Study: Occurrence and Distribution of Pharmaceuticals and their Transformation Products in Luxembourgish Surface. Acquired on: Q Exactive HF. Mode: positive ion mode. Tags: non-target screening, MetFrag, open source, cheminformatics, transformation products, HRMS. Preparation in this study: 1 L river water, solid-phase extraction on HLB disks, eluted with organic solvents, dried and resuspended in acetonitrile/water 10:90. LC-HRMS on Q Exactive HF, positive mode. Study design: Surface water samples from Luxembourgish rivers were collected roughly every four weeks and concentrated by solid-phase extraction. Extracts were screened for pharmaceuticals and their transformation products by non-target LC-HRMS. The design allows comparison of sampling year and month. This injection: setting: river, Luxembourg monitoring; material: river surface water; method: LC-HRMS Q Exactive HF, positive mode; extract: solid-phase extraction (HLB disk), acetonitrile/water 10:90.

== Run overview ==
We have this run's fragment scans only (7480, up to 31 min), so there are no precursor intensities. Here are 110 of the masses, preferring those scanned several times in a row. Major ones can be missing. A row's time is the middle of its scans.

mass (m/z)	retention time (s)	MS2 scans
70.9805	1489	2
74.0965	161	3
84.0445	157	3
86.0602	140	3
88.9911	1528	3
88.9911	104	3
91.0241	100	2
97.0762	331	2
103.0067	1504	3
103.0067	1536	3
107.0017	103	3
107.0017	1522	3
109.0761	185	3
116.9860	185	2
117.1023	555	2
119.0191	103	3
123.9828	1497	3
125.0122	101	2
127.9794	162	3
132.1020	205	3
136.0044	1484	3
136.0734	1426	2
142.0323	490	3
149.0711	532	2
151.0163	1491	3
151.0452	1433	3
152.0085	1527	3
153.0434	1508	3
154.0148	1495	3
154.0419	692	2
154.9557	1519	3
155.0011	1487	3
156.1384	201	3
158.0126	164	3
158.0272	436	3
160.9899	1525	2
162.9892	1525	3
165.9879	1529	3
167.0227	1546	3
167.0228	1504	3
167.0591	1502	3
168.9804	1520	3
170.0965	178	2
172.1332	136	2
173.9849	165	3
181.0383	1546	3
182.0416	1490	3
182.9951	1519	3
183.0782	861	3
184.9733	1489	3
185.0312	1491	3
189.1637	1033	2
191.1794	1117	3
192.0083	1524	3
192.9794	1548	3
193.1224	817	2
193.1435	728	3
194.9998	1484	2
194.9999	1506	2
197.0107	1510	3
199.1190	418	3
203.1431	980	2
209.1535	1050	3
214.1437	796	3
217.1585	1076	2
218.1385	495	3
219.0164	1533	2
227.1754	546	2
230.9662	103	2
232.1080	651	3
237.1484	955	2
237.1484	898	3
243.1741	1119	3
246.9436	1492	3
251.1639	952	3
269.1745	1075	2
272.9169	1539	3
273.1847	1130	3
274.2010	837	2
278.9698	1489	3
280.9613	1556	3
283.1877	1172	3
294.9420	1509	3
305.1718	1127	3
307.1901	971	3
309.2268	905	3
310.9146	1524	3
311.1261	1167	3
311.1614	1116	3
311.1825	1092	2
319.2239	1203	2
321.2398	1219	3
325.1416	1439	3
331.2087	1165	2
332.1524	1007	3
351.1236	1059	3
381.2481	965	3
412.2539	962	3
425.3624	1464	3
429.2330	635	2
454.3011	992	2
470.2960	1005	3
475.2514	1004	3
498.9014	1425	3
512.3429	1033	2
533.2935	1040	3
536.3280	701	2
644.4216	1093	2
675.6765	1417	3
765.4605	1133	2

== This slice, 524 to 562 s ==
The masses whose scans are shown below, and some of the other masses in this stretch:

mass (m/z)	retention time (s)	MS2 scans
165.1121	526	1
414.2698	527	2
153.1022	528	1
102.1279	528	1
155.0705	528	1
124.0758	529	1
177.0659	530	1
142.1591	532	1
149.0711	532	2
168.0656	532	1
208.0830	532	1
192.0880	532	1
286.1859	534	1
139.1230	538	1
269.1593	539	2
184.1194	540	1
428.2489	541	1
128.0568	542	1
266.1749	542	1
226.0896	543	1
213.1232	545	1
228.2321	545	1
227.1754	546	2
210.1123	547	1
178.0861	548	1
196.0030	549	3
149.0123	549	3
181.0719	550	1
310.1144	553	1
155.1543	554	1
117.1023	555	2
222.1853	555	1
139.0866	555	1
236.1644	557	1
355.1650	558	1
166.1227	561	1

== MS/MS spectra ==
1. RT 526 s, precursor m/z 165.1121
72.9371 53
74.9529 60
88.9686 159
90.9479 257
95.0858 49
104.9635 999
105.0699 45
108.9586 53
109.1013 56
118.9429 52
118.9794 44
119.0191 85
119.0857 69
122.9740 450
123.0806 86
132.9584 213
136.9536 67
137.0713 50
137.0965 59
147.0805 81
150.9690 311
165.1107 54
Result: Unknown.

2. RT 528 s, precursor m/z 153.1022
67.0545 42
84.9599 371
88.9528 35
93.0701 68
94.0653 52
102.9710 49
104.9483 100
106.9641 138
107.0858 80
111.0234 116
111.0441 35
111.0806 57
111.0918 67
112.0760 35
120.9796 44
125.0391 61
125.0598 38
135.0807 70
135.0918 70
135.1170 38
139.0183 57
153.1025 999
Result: Best ion formula, uncertain: C8H13N2O+.

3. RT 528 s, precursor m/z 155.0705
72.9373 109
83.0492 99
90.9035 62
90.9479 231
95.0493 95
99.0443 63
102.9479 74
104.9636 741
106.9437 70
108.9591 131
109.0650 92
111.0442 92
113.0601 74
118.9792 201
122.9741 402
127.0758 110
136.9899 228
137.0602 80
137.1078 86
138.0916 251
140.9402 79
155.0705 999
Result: Composition C8H11O3+; not identified further. May be an in-source fragment.

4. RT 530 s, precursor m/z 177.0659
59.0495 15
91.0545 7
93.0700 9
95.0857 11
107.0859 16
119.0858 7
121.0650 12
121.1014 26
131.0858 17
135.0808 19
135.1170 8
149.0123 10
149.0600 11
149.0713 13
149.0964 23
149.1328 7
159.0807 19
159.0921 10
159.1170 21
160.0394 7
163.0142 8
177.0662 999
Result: Best ion formula, uncertain: C9H9N2O2+.

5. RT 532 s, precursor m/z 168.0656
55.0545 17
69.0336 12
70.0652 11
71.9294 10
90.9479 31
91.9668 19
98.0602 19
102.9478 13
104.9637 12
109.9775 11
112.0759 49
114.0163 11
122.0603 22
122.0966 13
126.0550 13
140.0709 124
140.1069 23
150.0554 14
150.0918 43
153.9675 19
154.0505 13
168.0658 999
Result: Ion C8H10NO3+, likely [M+H]+ of C8H9NO3; structure open.
Peaks:
55.0545 = C4H7+ (C4H3NO3 lost)
69.0336 = C4H5O+ (C4H5NO2 lost)
70.0652 = C4H8N+ (C4H2O3 lost)
98.0602 = C5H8NO+ (C3H2O2 lost)
112.0759 = C6H10NO+ (C2O2 lost)
122.0603 = C7H8NO+ (CH2O2 lost)
126.0550 = C6H8NO2+ (C2H2O lost)
140.0709 = C7H10NO2+ (CO lost)
150.0554 = C8H8NO2+ (H2O lost)
154.0505 = C7H8NO3+ (CH2 lost)
168.0658 = precursor

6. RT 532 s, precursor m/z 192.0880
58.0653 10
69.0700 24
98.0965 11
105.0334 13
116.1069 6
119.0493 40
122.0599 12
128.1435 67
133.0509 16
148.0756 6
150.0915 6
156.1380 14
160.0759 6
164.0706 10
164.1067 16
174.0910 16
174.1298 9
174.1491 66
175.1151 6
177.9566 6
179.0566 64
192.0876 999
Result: Best ion formula, uncertain: C8H10N5O+. The call may need more than this one scan.

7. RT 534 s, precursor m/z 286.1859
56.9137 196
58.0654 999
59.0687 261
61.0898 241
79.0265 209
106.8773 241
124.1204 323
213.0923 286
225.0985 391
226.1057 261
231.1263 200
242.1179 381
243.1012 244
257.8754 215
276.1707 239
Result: Best ion formula, uncertain: C11H28NO7+. Another ion of the same compound would help confirm this.

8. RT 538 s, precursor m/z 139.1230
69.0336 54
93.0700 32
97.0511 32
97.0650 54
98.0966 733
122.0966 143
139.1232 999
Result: Composition C8H15N2+; not identified further.
Peaks:
93.0700 = C7H9+ (CH6N2 lost)
98.0966 = C6H12N+ (C2H3N lost)
122.0966 = C8H12N+ (NH3 lost)
139.1232 = precursor

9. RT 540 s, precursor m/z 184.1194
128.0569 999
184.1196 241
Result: Ion C7H14N5O+, likely [M+H]+ of C7H13N5O; structure open.
Candidates for C7H13N5O [M+H]+, with the chance of each:
Terbutylazine-desethyl-2-hydroxy, CC(C)(C)Nc1nc(N)nc(O)n1 30%
something else 70%

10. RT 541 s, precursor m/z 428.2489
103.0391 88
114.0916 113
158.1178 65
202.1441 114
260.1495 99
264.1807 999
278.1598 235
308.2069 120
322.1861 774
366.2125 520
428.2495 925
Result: Ranked ion formulas (unconfirmed): C18H38NO10+, score 0.64. If C18H38NO10+: peaks explained: 366.2125 C16H32NO8+, 322.1861 C14H28NO7+, 308.2069 C14H30NO6+, 278.1598 C12H24NO6+, 264.1807 C12H26NO5+, 202.1441 C10H20NO3+, 158.1178 C8H16NO2+, 103.0391 C4H7O3+.

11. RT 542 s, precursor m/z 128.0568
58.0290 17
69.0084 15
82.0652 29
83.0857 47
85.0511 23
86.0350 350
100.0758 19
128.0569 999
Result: Ion C3H6N5O+, likely [M+H]+ of C3H5N5O; structure open. Likely class: Triazines.
Candidates for C3H5N5O [M+H]+, with the chance of each:
Ammeline, Nc1nc(N)nc(O)n1 42%
something else 58%
Peaks:
69.0084 = C2HN2O+ (CH5N3 lost)
128.0569 = precursor

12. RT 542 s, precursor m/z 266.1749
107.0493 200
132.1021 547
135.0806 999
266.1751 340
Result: Composition C15H24NO3+; not identified further.
Peaks:
107.0493 = C7H7O+ (C8H17NO2 lost)
132.1021 = C6H14NO2+ (C9H10O lost)
135.0806 = C9H11O+ (C6H13NO2 lost)
266.1751 = precursor

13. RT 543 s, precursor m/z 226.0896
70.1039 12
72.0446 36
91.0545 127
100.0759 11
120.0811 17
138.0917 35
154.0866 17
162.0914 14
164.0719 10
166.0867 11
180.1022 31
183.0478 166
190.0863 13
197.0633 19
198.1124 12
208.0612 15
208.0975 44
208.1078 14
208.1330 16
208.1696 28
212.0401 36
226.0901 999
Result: Ranked ion formulas (unconfirmed): C11H16NO2S+, score 0.57. Top candidate: [M+H]+ of C11H15NO2S. If C11H16NO2S+: fragment formulas: 197.0633 C10H13O2S+, 190.0863 C11H12NO2+, 183.0478 C9H11O2S+, 180.1022 C10H14NO2+, 166.0867 C9H12NO2+, 162.0914 C10H12NO+, 154.0866 C8H12NO2+, 138.0917 C8H12NO+, 120.0811 C8H10N+, 100.0759 C5H10NO+, 91.0545 C7H7+, 72.0446 C3H6NO+.

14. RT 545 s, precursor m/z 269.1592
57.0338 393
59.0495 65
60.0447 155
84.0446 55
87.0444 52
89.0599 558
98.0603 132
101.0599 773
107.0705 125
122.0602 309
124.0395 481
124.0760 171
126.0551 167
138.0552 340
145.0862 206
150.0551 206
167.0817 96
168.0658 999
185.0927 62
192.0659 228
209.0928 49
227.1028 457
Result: Ion C11H25O7+, likely [M+H]+ of C11H24O7; structure open. Some main peaks are unassigned, so the spectrum may be mixed.

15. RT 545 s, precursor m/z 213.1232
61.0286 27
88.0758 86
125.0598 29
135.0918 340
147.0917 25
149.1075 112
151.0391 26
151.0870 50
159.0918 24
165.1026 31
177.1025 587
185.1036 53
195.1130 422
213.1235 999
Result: Ion C10H17N2O3+, likely [M+H]+ of C10H16N2O3; structure open. Likely class: Diazines.
Candidates for C10H16N2O3 [M+H]+, with the chance of each:
Cc1cnc(C)c(CC(O)C(O)CO)n1 (in silico) 8%
4-(5,6-dimethylpyrazin-2-yl)butane-1,2,3-triol, Cc1ncc(CC(O)C(O)CO)nc1C 7%
Cc1cnc(CC(O)C(O)CO)c(C)n1 (in silico) 4%
something else 81%
Peaks:
61.0286 = C2H5O2+ (C8H12N2O lost)
88.0758 = C4H10NO+ (C6H7NO2 lost)
125.0598 = C7H9O2+ (C3H8N2O lost)
135.0918 = C8H11N2+ (C2H6O3 lost)
147.0917 = C9H11N2+
149.1075 = C9H13N2+ (CH2O2 + H2O lost)
151.0870 = C8H11N2O+ (C2H6O2 lost)
159.0918 = C10H11N2+ (3 H2O lost)
165.1026 = C9H13N2O+ (CH4O2 lost)
177.1025 = C10H13N2O+ (2 H2O lost)
195.1130 = C10H15N2O2+ (H2O lost)
213.1235 = precursor

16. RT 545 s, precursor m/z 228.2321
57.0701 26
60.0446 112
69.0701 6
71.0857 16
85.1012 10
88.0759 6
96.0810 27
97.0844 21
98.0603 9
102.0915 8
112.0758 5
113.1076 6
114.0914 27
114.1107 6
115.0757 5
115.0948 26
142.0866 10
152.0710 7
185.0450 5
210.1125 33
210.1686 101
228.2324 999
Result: Ion C14H30NO+, likely [M+H]+ of C14H29NO; structure open.
Candidates for C14H29NO [M+H]+, with the chance of each:
N-dodecylacetamide, CCCCCCCCCCCCNC(C)=O 40%
something else 60%
Peaks:
57.0701 = C4H9+ (C10H21NO lost)
60.0446 = C2H6NO+ (C12H24 lost)
69.0701 = C5H9+ (C9H21NO lost)
71.0857 = C5H11+ (C9H19NO lost)
85.1012 = C6H13+ (C8H17NO lost)
88.0759 = C4H10NO+ (C10H20 lost)
96.0810 = C6H10N+
102.0915 = C5H12NO+ (C9H18 lost)
114.0914 = C6H12NO+ (C8H18 lost)
228.2324 = precursor

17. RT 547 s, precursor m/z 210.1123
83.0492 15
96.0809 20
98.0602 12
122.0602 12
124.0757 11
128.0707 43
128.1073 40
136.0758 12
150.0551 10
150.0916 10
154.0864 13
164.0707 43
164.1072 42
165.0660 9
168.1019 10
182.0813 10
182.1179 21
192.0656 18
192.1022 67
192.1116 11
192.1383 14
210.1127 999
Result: Composition C11H16NO3+; not identified further.
Peaks:
83.0492 = C5H7O+ (C6H9NO2 lost)
96.0809 = C6H10N+ (C5H6O3 lost)
98.0602 = C5H8NO+ (C6H8O2 lost)
122.0602 = C7H8NO+ (C4H8O2 lost)
124.0757 = C7H10NO+ (C4H6O2 lost)
128.0707 = C6H10NO2+ (C5H6O lost)
128.1073 = C7H14NO+ (C4H2O2 lost)
136.0758 = C8H10NO+ (C3H6O2 lost)
150.0551 = C8H8NO2+ (C3H8O lost)
150.0916 = C9H12NO+ (C2H4O2 lost)
154.0864 = C8H12NO2+ (C3H4O lost)
164.0707 = C9H10NO2+ (C2H6O lost)
164.1072 = C10H14NO+ (CH2O2 lost)
168.1019 = C9H14NO2+ (C2H2O lost)
182.0813 = C9H12NO3+ (C2H4 lost)
182.1179 = C10H16NO2+ (CO lost)
192.1022 = C11H14NO2+ (H2O lost)
210.1127 = precursor

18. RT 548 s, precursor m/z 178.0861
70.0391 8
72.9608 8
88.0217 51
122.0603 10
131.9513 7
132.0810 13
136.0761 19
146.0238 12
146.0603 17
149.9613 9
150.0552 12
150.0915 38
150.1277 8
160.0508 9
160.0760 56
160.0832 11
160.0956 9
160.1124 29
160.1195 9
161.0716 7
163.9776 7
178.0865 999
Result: Ion C10H12NO2+, likely [M+H]+ of C10H11NO2; structure open.

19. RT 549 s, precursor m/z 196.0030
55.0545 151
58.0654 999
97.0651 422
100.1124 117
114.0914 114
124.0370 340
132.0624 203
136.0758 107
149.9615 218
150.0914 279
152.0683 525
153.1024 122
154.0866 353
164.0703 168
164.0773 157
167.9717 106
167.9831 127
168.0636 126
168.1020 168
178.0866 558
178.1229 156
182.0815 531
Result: Likely iron adduct ion: FeC4H12O5+. This scan alone may not settle the call.

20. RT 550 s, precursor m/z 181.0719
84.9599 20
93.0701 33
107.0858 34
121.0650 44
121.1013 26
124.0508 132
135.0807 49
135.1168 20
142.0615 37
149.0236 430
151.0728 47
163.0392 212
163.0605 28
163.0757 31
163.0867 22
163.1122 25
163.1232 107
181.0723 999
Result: Ion C7H9N4O2+, likely [M+H]+ of C7H8N4O2; structure open.

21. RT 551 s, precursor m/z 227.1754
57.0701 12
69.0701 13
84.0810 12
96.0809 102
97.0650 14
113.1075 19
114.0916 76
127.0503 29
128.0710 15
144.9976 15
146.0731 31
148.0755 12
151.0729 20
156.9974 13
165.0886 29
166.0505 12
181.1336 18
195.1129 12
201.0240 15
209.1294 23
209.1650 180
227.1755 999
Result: Composition C12H23N2O2+; not identified further.
Peaks:
57.0701 = C4H9+ (C8H14N2O2 lost)
69.0701 = C5H9+ (C7H14N2O2 lost)
84.0810 = C5H10N+ (C7H13NO2 lost)
96.0809 = C6H10N+ (C6H13NO2 lost)
97.0650 = C6H9O+ (C6H14N2O lost)
113.1075 = C6H13N2+ (C6H10O2 lost)
114.0916 = C6H12NO+ (C6H11NO lost)
127.0503 = C5H7N2O2+ (C7H16 lost)
128.0710 = C6H10NO2+ (C6H13N lost)
181.1336 = C10H17N2O+ (C2H6O lost)
209.1650 = C12H21N2O+ (H2O lost)
227.1755 = precursor

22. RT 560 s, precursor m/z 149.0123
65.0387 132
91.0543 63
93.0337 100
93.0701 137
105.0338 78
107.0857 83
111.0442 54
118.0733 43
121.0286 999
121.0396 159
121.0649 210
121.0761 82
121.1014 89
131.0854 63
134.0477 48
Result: No confident match or formula.

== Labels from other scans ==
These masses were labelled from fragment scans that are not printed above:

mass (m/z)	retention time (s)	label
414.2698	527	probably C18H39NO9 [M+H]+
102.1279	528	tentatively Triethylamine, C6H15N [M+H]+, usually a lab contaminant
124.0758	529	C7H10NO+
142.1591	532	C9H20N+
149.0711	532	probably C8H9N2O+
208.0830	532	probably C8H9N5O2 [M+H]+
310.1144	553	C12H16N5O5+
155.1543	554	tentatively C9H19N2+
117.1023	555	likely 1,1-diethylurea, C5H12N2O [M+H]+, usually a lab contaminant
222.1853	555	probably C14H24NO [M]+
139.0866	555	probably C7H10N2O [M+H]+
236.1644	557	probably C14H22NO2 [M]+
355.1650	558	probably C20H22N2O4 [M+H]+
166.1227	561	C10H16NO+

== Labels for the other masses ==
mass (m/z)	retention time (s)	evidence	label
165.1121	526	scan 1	unknown
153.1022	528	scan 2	tentatively C8H13N2O+
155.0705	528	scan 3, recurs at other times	probably C8H11O3+ (perhaps background, or a peak's tail)
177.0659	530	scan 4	tentatively C9H9N2O2+
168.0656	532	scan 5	probably C8H9NO3 [M+H]+
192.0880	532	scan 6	tentatively C8H10N5O+
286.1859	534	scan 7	tentatively C11H28NO7+
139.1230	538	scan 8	C8H15N2+
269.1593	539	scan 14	probably C11H24O7 [M+H]+ (the spectrum may be mixed)
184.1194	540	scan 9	probably C7H13N5O [M+H]+
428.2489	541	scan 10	unknown
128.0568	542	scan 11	probably C3H5N5O [M+H]+
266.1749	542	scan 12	C15H24NO3+
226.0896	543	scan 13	unknown
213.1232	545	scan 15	probably C10H16N2O3 [M+H]+
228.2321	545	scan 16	probably C14H29NO [M+H]+
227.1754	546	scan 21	C12H23N2O2+
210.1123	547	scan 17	C11H16NO3+
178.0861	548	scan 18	probably C10H11NO2 [M+H]+
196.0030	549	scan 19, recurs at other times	probably an iron adduct ion (perhaps background, or a peak's tail)
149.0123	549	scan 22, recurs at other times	unknown (perhaps background, or a peak's tail)
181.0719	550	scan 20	probably C7H8N4O2 [M+H]+